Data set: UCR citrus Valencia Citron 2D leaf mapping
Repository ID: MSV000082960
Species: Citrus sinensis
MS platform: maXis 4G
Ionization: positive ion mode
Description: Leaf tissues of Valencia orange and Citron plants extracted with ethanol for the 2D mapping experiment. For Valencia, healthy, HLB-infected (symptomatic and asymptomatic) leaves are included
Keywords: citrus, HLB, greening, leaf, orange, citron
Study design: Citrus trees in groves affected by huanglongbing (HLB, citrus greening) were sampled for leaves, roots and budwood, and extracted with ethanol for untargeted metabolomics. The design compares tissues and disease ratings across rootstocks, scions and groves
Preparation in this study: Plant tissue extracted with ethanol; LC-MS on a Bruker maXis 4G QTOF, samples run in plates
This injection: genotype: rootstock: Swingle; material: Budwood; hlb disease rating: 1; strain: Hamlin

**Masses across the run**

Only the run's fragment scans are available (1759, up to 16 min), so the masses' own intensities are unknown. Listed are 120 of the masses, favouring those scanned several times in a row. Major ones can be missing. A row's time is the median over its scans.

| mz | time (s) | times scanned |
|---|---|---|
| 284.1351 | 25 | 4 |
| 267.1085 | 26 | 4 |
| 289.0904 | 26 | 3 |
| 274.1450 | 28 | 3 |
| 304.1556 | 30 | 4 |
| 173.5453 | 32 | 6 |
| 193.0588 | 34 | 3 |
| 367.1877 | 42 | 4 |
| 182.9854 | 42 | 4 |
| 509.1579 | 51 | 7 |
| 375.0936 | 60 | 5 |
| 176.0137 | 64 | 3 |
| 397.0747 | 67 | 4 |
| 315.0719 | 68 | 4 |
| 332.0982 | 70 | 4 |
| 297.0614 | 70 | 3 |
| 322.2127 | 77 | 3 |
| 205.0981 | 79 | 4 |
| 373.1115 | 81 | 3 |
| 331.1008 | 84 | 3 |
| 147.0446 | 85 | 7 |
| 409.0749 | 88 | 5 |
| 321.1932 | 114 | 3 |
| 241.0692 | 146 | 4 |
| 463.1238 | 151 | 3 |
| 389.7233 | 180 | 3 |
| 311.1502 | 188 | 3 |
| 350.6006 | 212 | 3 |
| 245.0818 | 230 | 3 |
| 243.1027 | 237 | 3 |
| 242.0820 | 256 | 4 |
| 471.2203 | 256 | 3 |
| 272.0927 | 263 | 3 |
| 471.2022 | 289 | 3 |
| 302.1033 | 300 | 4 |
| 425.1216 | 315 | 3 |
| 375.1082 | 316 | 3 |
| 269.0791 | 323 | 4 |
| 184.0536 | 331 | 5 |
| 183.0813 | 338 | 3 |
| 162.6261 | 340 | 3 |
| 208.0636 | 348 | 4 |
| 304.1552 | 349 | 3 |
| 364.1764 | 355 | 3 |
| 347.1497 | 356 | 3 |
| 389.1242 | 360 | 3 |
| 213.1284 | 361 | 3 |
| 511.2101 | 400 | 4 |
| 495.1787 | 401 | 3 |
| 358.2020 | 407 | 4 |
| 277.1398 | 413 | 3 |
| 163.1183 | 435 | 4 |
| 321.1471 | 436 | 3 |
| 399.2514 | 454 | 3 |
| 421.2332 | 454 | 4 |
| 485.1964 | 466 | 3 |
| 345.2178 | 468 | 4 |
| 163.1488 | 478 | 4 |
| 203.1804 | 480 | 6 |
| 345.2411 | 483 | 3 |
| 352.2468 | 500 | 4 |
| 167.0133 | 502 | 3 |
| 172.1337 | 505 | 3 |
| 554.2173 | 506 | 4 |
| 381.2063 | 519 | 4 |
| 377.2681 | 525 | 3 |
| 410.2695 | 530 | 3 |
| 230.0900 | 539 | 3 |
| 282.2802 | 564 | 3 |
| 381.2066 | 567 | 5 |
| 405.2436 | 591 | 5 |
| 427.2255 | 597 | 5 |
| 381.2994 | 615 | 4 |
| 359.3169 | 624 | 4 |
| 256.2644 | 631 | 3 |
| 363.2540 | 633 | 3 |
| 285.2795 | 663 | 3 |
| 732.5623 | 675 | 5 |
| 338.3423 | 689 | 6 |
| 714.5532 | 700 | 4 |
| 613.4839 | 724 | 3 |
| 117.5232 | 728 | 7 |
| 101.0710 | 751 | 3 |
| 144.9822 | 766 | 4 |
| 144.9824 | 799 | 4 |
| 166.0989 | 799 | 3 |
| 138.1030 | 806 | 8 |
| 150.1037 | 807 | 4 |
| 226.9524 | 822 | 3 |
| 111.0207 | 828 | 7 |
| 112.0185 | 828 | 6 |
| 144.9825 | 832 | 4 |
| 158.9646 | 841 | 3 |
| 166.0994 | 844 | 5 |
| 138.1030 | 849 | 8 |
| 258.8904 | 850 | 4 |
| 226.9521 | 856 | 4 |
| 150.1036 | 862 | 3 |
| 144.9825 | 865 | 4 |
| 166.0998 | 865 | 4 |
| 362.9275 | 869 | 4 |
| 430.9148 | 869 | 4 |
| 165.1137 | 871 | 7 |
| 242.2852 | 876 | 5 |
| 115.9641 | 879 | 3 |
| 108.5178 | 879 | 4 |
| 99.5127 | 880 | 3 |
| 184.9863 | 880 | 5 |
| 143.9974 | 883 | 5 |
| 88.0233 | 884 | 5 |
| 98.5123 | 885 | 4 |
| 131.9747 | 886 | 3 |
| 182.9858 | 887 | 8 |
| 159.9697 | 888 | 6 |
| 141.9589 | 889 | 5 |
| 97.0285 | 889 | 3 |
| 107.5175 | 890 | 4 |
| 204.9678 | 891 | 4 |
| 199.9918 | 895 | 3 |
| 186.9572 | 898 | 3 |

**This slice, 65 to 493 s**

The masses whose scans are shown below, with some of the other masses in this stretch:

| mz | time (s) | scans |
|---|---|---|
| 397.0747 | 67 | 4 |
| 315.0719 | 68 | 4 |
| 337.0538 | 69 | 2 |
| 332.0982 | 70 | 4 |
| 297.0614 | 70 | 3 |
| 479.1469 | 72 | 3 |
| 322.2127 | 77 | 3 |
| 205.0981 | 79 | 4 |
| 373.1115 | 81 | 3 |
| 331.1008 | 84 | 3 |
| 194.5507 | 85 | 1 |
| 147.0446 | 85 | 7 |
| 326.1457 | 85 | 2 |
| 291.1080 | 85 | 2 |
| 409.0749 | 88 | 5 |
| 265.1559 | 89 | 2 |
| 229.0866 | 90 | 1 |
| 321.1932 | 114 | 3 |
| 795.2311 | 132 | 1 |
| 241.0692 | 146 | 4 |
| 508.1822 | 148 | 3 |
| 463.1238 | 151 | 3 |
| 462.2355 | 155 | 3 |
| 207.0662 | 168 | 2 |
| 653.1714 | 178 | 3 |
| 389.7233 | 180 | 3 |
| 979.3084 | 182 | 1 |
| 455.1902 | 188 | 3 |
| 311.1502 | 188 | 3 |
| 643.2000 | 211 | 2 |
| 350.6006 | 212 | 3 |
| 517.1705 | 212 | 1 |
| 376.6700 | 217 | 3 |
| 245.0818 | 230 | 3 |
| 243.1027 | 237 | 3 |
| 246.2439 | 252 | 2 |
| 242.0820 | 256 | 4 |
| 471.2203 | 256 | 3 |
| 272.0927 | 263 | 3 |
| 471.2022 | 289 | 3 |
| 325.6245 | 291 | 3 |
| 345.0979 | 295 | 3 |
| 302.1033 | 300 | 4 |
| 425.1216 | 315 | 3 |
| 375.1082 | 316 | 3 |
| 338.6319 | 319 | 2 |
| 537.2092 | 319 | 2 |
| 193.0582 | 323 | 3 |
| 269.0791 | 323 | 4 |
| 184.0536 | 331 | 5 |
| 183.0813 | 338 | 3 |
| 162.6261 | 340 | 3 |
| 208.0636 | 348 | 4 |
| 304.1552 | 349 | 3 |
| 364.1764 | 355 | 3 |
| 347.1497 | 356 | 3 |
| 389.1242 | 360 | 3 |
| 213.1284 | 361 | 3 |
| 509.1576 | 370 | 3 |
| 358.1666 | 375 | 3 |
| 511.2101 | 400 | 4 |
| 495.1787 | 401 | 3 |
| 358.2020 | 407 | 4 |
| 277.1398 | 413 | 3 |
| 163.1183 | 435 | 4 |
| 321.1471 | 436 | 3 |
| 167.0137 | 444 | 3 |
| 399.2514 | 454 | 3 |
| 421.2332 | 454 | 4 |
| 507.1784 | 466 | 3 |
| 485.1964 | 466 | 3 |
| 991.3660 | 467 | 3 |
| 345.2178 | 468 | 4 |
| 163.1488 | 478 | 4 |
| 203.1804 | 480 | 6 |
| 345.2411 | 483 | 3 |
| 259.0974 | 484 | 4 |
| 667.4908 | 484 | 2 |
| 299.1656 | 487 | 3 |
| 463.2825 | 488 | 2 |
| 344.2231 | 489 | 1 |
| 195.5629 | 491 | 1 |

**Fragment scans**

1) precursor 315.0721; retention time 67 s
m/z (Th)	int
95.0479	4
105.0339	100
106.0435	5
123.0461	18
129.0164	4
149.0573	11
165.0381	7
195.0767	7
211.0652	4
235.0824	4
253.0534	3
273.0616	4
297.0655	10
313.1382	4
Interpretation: Ion formula C13H15O9+; adduct and structure open. Another ion of the same compound would help confirm this.
Fragment ions: m/z 105.0339 C7H5O+

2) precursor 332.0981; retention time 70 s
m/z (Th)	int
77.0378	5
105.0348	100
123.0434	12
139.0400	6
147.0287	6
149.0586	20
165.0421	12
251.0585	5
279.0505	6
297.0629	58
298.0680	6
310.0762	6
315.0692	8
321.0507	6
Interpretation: C13H18NO9+; most likely C13H14O9 as [M+NH4]+. No structure assigned.
Chance of each structure for C13H14O9 [M+NH4]+: 0.50 2-benzoyloxy-3,4,5-trihydroxyhexanedioic acid, O=C(OC(C(=O)O)C(O)C(O)C(O)C(=O)O)c1ccccc1; 0.04 O=C(OC(C(O)C(=O)O)C(O)C(O)C(=O)O)c1ccccc1 (in silico); 0.46 other
Fragment ions: m/z 105.0348 C7H5O+; m/z 139.0400 C7H7O3+; m/z 147.0287 C5H7O5+; m/z 165.0421 C8H7NO3+•; m/z 279.0505 C13H11O7+ loss of 2 H2O + NH3; m/z 297.0629 C13H13O8+ loss of H2O + NH3

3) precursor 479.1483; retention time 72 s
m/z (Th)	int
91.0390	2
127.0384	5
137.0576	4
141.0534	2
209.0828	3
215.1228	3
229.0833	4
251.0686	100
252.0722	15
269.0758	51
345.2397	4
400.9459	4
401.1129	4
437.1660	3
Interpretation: Ion formula C28H24NaO6+; adduct and structure open. Likely class: Coumarins and derivatives.
Fragment ions: m/z 127.0384 C6H7O3+; m/z 229.0833 C12H14NaO3+; m/z 251.0686 C14H12NaO3+

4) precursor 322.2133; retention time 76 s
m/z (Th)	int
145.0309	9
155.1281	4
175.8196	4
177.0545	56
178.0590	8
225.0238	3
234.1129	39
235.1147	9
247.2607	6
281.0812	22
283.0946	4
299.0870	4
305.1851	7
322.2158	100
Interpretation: C17H28N3O3+; most likely C17H27N3O3 as [M+H]+. No structure assigned.
Chance of each structure for C17H27N3O3 [M+H]+: 0.19 COc1cc(C=CC(=O)NCCCCNCCCN)ccc1O; 0.11 COc1cc(C=CC(=O)NCCCNCCCCN)ccc1O (in silico); 0.70 other
Fragment ions: m/z 177.0545 C10H9O3+; m/z 234.1129 C13H16NO3+ loss of C4H12N2; m/z 305.1851 C17H25N2O3+ loss of NH3; m/z 322.2158 precursor

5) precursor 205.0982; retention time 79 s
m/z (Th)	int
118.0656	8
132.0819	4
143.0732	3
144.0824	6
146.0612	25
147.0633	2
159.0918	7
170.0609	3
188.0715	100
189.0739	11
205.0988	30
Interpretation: [M+H]+, C11H12N2O2, NC(Cc1c[nH]c2ccccc12)C(=O)O, Tryptophan [level 2] The isomer O=C(O)CNCc1c[nH]c2ccccc12 fits about as well.
Fragment ions: m/z 118.0656 C8H8N+ loss of C3H5NO2; m/z 132.0819 C9H10N+ loss of C2H3NO2; m/z 146.0612 C9H8NO+ loss of C2H5NO; m/z 159.0918 C10H11N2+ loss of CH2O2; m/z 170.0609 C11H8NO+ loss of H2O + NH3; m/z 188.0715 C11H10NO2+ loss of NH3; m/z 205.0988 precursor

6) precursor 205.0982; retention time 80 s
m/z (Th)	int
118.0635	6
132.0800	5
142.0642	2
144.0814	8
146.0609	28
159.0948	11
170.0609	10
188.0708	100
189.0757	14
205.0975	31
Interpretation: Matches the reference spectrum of Tryptophan. Formula C11H12N2O2, ion [M+H]+, structure NC(Cc1c[nH]c2ccccc12)C(=O)O. The isomer O=C(O)CNCc1c[nH]c2ccccc12 fits about as well. Belongs to Indoles and derivatives.
Fragment ions: m/z 144.0814 C10H10N+ loss of CH3NO2; m/z 146.0609 C9H8NO+ loss of C2H5NO; m/z 170.0609 C11H8NO+ loss of H2O + NH3; m/z 188.0708 C11H10NO2+ loss of NH3; m/z 205.0975 precursor

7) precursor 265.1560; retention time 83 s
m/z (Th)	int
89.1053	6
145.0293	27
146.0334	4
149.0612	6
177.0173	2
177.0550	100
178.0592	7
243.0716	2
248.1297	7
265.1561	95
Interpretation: Putatively Feruloylputrescine (C14H20N2O3, [M+H]+): COc1cc(C=CC(=O)NCCCCN)ccc1O. Belongs to Cinnamic acids and derivatives.
Fragment ions: m/z 145.0293 C9H5O2+; m/z 149.0612 C9H9O2+ (piece *C=Cc1ccc(O)c(OC)c1); m/z 177.0550 C10H9O3+ feruloyl acylium; m/z 248.1297 C14H18NO3+ loss of NH3; m/z 265.1561 precursor

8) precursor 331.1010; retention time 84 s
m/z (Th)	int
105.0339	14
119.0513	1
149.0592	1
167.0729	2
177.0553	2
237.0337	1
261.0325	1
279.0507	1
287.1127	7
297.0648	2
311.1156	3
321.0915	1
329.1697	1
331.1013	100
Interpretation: C12H20NaO9+; most likely C12H20O9 as [M+Na]+. No structure assigned. Another ion of the same compound would help confirm this.
Fragment ions: m/z 105.0339 C7H5O+; m/z 149.0592 C9H9O2+; m/z 177.0553 C10H9O3+; m/z 287.1127 C11H20NaO7+ loss of CO2; m/z 331.1013 precursor

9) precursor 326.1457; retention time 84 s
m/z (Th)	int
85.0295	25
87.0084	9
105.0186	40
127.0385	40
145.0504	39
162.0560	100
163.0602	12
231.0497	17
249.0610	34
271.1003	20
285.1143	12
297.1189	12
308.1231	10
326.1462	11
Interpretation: Elutes with scan 8, and together they fit one molecule, C12H20O9, as [M+Na]+ there and [M+NH4]+ here. So this ion is probably C12H24NO9+.
Fragment ions: m/z 85.0295 C4H5O2+; m/z 87.0084 C3H3O3+; m/z 105.0186 C3H5O4+; m/z 127.0385 C6H7O3+; m/z 145.0504 C6H9O4+; m/z 162.0560 C9H8NO2+; m/z 231.0497 C9H11O7+; m/z 249.0610 C9H13O8+; m/z 297.1189 C11H21O9+ loss of CH3N; m/z 326.1462 precursor

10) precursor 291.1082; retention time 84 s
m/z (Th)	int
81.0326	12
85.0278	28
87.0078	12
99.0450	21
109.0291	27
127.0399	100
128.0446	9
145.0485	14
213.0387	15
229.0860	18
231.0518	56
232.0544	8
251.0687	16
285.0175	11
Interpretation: Ion formula C12H19O8+; adduct and structure open. Likely class: Organooxygen compounds.
Chance of each structure for C12H20O9 [M+H-H2O]+: 0.18 CC(C)OC1OC(COC(=O)CC(=O)O)C(O)C(O)C1O (in silico); 0.82 other
Fragment ions: m/z 85.0278 C4H5O2+; m/z 87.0078 C3H3O3+; m/z 99.0450 C5H7O2+; m/z 109.0291 C6H5O2+; m/z 127.0399 C6H7O3+; m/z 213.0387 C9H9O6+; m/z 231.0518 C9H11O7+ loss of C3H8O

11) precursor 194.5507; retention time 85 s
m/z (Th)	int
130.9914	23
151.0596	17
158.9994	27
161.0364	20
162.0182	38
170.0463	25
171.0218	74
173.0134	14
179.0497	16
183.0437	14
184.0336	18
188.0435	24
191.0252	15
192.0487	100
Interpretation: No confident formula. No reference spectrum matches.

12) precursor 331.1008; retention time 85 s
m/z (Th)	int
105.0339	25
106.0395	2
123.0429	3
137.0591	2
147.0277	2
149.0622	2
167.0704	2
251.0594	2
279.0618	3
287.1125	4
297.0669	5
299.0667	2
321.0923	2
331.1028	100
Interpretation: C12H20NaO9+; most likely C12H20O9 as [M+Na]+. No structure assigned. Another ion of the same compound would help confirm this.
Fragment ions: m/z 105.0339 C7H5O+; m/z 123.0429 C5H8NaO2+; m/z 137.0591 C8H9O2+; m/z 147.0277 C3H8NaO5+; m/z 167.0704 C9H11O3+; m/z 287.1125 C11H20NaO7+ loss of CO2; m/z 331.1028 precursor

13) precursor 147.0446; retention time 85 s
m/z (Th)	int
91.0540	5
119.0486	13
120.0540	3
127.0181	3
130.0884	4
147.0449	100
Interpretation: Ion formula C9H7O2+; adduct and structure open.
Fragment ions: m/z 91.0540 C7H7+ loss of C2O2; m/z 119.0486 C8H7O+ loss of CO; m/z 147.0449 precursor

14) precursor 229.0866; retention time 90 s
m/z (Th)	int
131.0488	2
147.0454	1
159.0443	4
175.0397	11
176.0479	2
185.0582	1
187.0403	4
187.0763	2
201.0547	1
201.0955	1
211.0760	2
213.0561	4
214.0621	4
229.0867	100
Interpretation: Ion formula C14H13O3+; adduct and structure open.
Fragment ions: m/z 131.0488 C9H7O+ loss of C5H6O2; m/z 147.0454 C9H7O2+ loss of C5H6O; m/z 159.0443 C10H7O2+ loss of C4H6O; m/z 175.0397 C10H7O3+ loss of C4H6; m/z 176.0479 C10H8O3+•; m/z 187.0403 C11H7O3+ loss of C3H6; m/z 187.0763 C12H11O2+ loss of C2H2O; m/z 201.0547 C12H9O3+ loss of C2H4; m/z 211.0760 C14H11O2+ loss of H2O; m/z 213.0561 C13H9O3+ loss of CH4; m/z 214.0621 C13H10O3+•; m/z 229.0867 precursor

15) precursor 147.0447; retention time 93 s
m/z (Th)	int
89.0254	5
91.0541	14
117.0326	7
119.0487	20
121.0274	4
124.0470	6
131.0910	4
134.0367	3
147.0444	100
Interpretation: Ion formula C9H7O2+; adduct and structure open.
Fragment ions: m/z 91.0541 C7H7+ loss of C2O2; m/z 119.0487 C8H7O+ loss of CO; m/z 134.0367 C8H6O2+•; m/z 147.0444 precursor

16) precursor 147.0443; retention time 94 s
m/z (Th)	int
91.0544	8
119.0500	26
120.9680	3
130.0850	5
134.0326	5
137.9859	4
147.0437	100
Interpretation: Ion formula C9H7O2+; adduct and structure open.
Fragment ions: m/z 91.0544 C7H7+ loss of C2O2; m/z 119.0500 C8H7O+ loss of CO; m/z 147.0437 precursor

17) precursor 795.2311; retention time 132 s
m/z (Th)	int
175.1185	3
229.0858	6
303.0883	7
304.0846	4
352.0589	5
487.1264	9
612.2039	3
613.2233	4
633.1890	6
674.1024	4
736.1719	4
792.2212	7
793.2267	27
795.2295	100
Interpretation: Ion formula probably C34H44NaO20+. This scan alone may not settle the call.
Fragment ions: m/z 229.0858 C14H13O3+; m/z 303.0883 C16H15O6+; m/z 352.0589 C19H12O7+•; m/z 795.2295 precursor

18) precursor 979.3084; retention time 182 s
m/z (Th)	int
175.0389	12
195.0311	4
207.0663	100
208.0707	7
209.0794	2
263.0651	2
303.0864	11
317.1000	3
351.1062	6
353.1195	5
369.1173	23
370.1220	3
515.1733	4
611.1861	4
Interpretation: C45H55O24+; most likely C45H54O24 as [M+H]+. No structure assigned.
Fragment ions: m/z 175.0389 C10H7O3+; m/z 207.0663 C11H11O4+; m/z 303.0864 C16H15O6+; m/z 351.1062 C17H19O8+; m/z 353.1195 C24H17O3+; m/z 369.1173 C17H21O9+; m/z 515.1733 C30H27O8+

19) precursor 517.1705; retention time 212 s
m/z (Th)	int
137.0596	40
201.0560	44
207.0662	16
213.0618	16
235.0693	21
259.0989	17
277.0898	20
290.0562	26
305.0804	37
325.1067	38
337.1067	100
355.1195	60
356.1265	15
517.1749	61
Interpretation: Ion formula C26H29O11+; adduct and structure open. Likely class: 2-arylbenzofuran flavonoids.
Fragment ions: m/z 137.0596 C8H9O2+; m/z 201.0560 C12H9O3+; m/z 207.0662 C11H11O4+; m/z 213.0618 C6H13O8+; m/z 259.0989 C15H15O4+; m/z 305.0804 C19H13O4+; m/z 325.1067 C19H17O5+; m/z 337.1067 C20H17O5+; m/z 355.1195 C20H19O6+; m/z 356.1265 C20H20O6+•; m/z 517.1749 precursor

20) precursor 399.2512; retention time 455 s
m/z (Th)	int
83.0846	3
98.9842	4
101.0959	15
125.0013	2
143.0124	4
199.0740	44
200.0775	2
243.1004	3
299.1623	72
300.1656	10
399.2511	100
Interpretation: Neutral formula C18H39O7P ([M+H]+); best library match Tri(butoxyethyl)phosphate, SMILES CCCCOCCOP(=O)(OCCOCCCC)OCCOCCCC.
Fragment ions: m/z 98.9842 H4O4P+; m/z 101.0959 C6H13O+ (piece *CCOCCCC); m/z 199.0740 C6H16O5P+; m/z 243.1004 C8H20O6P+; m/z 299.1623 C12H28O6P+ (piece *OP(=O)(OCCOCCCC)OCCOCCCC); m/z 399.2511 precursor

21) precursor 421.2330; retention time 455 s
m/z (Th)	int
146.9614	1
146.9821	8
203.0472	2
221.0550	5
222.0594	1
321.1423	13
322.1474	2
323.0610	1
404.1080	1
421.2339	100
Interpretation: Comes out with scan 20, and together they fit one molecule, C18H39O7P, as [M+H]+ there and [M+Na]+ here. The ion is then C18H39NaO7P+.

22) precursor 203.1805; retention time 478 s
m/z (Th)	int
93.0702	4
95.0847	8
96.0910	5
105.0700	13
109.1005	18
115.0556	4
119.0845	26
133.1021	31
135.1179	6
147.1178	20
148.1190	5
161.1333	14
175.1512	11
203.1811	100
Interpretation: C15H23+; most likely C15H24O as [M+H-H2O]+. No structure assigned. This scan alone may not settle the call.
Chance of each structure for C15H24O [M+H-H2O]+: 0.15 CC1=C2C=C(C(C)C)CCC2(C)C(O)CC1; 0.10 CC(C)C1=CC2=C(CCC2(C)O)C(C)CC1; 0.75 other
Fragment ions: m/z 93.0702 C7H9+; m/z 105.0700 C8H9+ loss of C7H14; m/z 109.1005 C8H13+ loss of C7H10; m/z 133.1021 C10H13+ loss of C5H10; m/z 135.1179 C10H15+ loss of C5H8; m/z 147.1178 C11H15+ loss of C4H8; m/z 161.1333 C12H17+ loss of C3H6; m/z 203.1811 precursor

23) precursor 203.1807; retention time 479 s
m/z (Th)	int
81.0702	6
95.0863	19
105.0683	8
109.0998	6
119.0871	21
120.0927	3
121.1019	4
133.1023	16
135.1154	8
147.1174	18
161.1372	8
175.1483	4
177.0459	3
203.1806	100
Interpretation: Ion formula C15H23+; adduct and structure open. This scan alone may not settle the call.

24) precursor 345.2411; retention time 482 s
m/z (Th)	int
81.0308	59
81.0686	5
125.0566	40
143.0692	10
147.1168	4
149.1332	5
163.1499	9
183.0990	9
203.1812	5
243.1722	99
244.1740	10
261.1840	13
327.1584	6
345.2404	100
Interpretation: C20H34NaO3+; most likely C20H34O3 as [M+Na]+. No structure assigned.
Chance of each structure for C20H34O3 [M+Na]+: 0.11 CC(C)CC(=O)OC1CC2(C)OC(C)(C)C1CC1C(C)CCC12; 0.05 CC1=CCC2(C)CCC(O)(C(C)C)C2C(OC(=O)CC(C)C)C1; 0.04 CCC(C)C(=O)OC(C)(C)C12CC3CC(C1)C(C(C)(C)O)(C3)C2; 0.80 other
Fragment ions: m/z 81.0308 C3H6NaO+; m/z 143.0692 C5H12NaO3+; m/z 149.1332 C11H17+; m/z 183.0990 C8H16NaO3+; m/z 203.1812 C15H23+; m/z 243.1722 C15H24NaO+; m/z 261.1840 C15H26NaO2+ loss of C5H8O; m/z 345.2404 precursor

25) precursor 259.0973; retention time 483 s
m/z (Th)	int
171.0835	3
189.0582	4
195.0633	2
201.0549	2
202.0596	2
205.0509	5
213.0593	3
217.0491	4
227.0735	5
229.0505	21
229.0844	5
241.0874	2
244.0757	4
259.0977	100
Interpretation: Ion formula C15H15O4+; adduct and structure open. This scan alone may not settle the call.
Chance of each structure for C15H14O4 [M+H]+: 0.18 5-Methoxyseselin, COc1cc2c(c3oc(=O)ccc13)C=CC(C)(C)O2; 0.07 Alloxanthoxyletin, COc1cc2oc(=O)ccc2c2c1C=CC(C)(C)O2; 0.05 Xanthoxyletin, COc1c2c(cc3oc(=O)ccc13)OC(C)(C)C=C2; 0.70 other
Fragment ions: m/z 201.0549 C12H9O3+ loss of C3H6O; m/z 205.0509 C11H9O4+ loss of C4H6; m/z 217.0491 C12H9O4+ loss of C3H6; m/z 229.0505 C13H9O4+ loss of C2H6; m/z 241.0874 C15H13O3+ loss of H2O; m/z 259.0977 precursor

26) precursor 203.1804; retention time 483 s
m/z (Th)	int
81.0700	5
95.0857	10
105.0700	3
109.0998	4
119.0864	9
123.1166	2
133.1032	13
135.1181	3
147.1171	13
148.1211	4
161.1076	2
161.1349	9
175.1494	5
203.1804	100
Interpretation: Ion formula C15H23+; adduct and structure open.
Fragment ions: m/z 81.0700 C6H9+; m/z 95.0857 C7H11+; m/z 105.0700 C8H9+ loss of C7H14; m/z 119.0864 C9H11+ loss of C6H12; m/z 123.1166 C9H15+ loss of C6H8; m/z 135.1181 C10H15+ loss of C5H8; m/z 147.1171 C11H15+ loss of C4H8; m/z 175.1494 C13H19+ loss of C2H4; m/z 203.1804 precursor

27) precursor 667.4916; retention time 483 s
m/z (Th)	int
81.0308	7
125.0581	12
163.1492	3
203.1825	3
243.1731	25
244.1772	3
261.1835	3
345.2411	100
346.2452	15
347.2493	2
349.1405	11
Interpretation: Elutes with scan 24, and together they fit one molecule, C20H34O3, as [M+Na]+ there and [2M+Na]+ here. So this ion is probably C40H68NaO6+.
Fragment ions: m/z 81.0308 C3H6NaO+; m/z 125.0581 C5H10NaO2+; m/z 243.1731 C15H24NaO+; m/z 345.2411 C20H34NaO3+

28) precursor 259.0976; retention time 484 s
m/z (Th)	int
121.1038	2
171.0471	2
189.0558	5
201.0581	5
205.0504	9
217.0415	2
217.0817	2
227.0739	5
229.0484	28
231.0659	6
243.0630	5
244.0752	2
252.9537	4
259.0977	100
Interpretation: C15H15O4+; most likely C15H14O4 as [M+H]+. No structure assigned.

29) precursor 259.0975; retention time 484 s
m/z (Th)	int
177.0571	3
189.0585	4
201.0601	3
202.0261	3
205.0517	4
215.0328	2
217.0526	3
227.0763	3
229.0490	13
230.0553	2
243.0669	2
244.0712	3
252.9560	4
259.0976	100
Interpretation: Ion formula C15H15O4+; adduct and structure open. This scan alone may not settle the call.

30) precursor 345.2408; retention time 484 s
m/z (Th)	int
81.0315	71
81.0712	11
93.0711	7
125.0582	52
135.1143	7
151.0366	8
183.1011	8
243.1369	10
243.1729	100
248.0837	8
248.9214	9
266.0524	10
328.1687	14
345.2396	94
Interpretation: C20H34NaO3+; most likely C20H34O3 as [M+Na]+. No structure assigned.
Chance of each structure for C20H34O3 [M+Na]+: 0.11 CC(C)CC(=O)OC1CC2(C)OC(C)(C)C1CC1C(C)CCC12; 0.05 CC1=CCC2(C)CCC(O)(C(C)C)C2C(OC(=O)CC(C)C)C1; 0.04 CCC(C)C(=O)OC(C)(C)C12CC3CC(C1)C(C(C)(C)O)(C3)C2; 0.80 other
Fragment ions: m/z 81.0315 C3H6NaO+; m/z 93.0711 C7H9+; m/z 125.0582 C5H10NaO2+; m/z 151.0366 C6H8NaO3+; m/z 183.1011 C10H15O3+; m/z 243.1369 C14H20NaO2+; m/z 243.1729 C15H24NaO+; m/z 345.2396 precursor

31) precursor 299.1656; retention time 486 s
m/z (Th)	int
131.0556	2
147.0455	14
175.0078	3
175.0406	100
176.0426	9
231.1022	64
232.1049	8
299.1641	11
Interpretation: Ion formula C19H23O3+; adduct and structure open. This scan alone may not settle the call.
Fragment ions: m/z 147.0455 C9H7O2+; m/z 175.0406 C10H7O3+; m/z 231.1022 C14H15O3+ loss of C5H8; m/z 299.1641 precursor

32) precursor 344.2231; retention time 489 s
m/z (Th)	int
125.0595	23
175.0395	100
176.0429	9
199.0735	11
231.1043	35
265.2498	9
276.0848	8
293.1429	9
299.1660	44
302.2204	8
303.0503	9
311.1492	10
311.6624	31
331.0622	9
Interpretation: Ion formula C21H30NO3+; adduct and structure open.
Fragment ions: m/z 125.0595 C7H9O2+; m/z 175.0395 C10H7O3+; m/z 299.1660 C19H23O3+ loss of C2H7N

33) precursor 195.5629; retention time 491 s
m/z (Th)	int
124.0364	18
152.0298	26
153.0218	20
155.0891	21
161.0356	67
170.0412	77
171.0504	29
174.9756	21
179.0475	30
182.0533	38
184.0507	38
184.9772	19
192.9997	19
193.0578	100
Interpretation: No confident formula. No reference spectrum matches.

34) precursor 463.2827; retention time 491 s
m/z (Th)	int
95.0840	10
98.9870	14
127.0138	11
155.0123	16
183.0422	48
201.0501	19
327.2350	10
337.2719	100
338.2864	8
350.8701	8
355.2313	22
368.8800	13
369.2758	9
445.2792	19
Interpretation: Ion formula probably C23H44O7P+.

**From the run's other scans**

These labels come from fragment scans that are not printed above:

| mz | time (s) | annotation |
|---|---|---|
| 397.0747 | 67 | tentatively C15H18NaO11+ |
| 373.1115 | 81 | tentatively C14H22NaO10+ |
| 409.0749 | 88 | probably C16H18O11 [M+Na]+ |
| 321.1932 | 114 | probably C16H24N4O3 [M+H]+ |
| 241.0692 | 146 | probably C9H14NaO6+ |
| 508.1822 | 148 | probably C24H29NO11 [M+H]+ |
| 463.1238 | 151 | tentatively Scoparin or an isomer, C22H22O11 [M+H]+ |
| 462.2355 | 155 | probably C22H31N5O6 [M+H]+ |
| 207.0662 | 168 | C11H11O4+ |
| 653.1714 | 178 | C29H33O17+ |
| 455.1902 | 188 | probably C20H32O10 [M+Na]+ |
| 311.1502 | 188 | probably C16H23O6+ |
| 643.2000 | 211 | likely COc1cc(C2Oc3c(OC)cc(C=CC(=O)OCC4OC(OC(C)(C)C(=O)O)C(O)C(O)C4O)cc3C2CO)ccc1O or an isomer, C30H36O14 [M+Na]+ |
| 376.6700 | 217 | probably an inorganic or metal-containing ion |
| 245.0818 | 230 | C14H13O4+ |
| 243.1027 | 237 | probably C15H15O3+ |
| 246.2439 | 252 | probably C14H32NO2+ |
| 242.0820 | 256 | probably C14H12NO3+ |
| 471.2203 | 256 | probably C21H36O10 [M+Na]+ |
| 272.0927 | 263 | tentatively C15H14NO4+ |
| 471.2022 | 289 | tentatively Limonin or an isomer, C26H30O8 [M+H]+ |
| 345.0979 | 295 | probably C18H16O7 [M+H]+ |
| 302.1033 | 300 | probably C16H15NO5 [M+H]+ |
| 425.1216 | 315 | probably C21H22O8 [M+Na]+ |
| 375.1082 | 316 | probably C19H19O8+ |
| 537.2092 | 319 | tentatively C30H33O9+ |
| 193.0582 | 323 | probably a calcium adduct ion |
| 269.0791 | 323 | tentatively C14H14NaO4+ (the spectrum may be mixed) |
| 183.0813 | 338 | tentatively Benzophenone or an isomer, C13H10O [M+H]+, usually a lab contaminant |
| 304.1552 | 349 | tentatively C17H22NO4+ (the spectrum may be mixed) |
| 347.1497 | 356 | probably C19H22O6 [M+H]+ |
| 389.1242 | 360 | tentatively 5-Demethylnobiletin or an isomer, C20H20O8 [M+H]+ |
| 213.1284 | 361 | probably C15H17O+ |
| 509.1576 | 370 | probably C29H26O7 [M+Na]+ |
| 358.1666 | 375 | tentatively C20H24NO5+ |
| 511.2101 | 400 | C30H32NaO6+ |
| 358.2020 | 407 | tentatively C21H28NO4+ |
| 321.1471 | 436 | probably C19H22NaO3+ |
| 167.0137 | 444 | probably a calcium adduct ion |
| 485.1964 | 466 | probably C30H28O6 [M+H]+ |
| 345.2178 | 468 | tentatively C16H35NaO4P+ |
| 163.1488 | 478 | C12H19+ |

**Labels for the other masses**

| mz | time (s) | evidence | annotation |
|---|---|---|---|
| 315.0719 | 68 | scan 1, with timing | probably [M+H]+ of the molecule that gives 332.0982 (C13H14O9) |
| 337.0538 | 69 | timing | probably [M+Na]+ of the molecule that gives 332.0982 (C13H14O9) |
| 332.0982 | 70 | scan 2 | probably C13H14O9 [M+NH4]+ |
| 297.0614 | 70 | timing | probably [M+H-H2O]+ of the molecule that gives 332.0982 (C13H14O9) |
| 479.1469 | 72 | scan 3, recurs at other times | C28H24NaO6+ (perhaps background, or a peak's tail) |
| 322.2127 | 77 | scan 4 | probably C17H27N3O3 [M+H]+ |
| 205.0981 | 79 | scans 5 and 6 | putatively Tryptophan or an isomer, C11H12N2O2 [M+H]+ |
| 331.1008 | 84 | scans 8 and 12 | probably C12H20O9 [M+Na]+ |
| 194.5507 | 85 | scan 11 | no label |
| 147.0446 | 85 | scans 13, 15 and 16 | C9H7O2+ |
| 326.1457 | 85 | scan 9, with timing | probably [M+NH4]+ of the molecule that gives 331.1008 (C12H20O9) |
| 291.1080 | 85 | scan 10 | C12H19O8+ |
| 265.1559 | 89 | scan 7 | putatively Feruloylputrescine, C14H20N2O3 [M+H]+ |
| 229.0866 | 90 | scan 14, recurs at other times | C14H13O3+ (perhaps background, or a peak's tail) |
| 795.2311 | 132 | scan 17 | tentatively C34H44NaO20+ |
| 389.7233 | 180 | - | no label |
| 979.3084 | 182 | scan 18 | probably C45H54O24 [M+H]+ |
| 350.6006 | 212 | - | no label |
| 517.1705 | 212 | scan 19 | C26H29O11+ |
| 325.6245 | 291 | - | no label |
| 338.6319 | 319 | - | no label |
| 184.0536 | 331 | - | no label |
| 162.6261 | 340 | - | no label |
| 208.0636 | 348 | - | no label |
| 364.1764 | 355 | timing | probably [M+NH4]+ of the molecule that gives 347.1497 (C19H22O6) |
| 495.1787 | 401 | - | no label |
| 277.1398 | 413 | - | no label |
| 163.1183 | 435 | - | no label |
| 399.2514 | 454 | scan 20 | putatively Tri(butoxyethyl)phosphate, C18H39O7P [M+H]+, usually a lab contaminant |
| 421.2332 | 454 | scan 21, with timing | probably [M+Na]+ of the molecule that gives 399.2514 (putatively Tri(butoxyethyl)phosphate), usually a lab contaminant |
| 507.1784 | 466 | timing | probably [M+Na]+ of the molecule that gives 485.1964 (C30H28O6) |
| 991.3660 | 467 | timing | probably [2M+Na]+ of the molecule that gives 485.1964 (C30H28O6) |
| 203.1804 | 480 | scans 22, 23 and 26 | probably C15H24O [M+H-H2O]+ |
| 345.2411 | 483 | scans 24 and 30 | probably C20H34O3 [M+Na]+ |
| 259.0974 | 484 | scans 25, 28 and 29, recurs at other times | probably C15H14O4 [M+H]+ (perhaps background, or a peak's tail) |
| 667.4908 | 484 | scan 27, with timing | probably [2M+Na]+ of the molecule that gives 345.2411 (C20H34O3) |
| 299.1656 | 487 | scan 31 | probably C19H23O3+ |
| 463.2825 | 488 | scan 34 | tentatively C23H44O7P+ |
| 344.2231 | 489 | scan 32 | C21H30NO3+ |
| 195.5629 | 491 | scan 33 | no label |

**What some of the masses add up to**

- At 70 s, 4 masses probably come from one molecule, C13H14O9: 332.0982 [M+NH4]+, 315.0719 [M+H]+, 337.0538 [M+Na]+ and 297.0614 [M+H-H2O]+.
- At 84 s, 2 masses probably come from one molecule, C12H20O9: 331.1008 [M+Na]+ and 326.1457 [M+NH4]+.
- At 356 s, 2 masses probably come from one molecule, C19H22O6: 347.1497 [M+H]+ and 364.1764 [M+NH4]+.
- At 454 s, 2 masses probably come from one molecule, putatively Tri(butoxyethyl)phosphate (C18H39O7P), usually a lab contaminant: 399.2514 [M+H]+ and 421.2332 [M+Na]+.
- At 466 s, 3 masses probably come from one molecule, C30H28O6: 485.1964 [M+H]+, 507.1784 [M+Na]+ and 991.3660 [2M+Na]+.
- At 483 s, 2 masses probably come from one molecule, C20H34O3: 345.2411 [M+Na]+ and 667.4908 [2M+Na]+.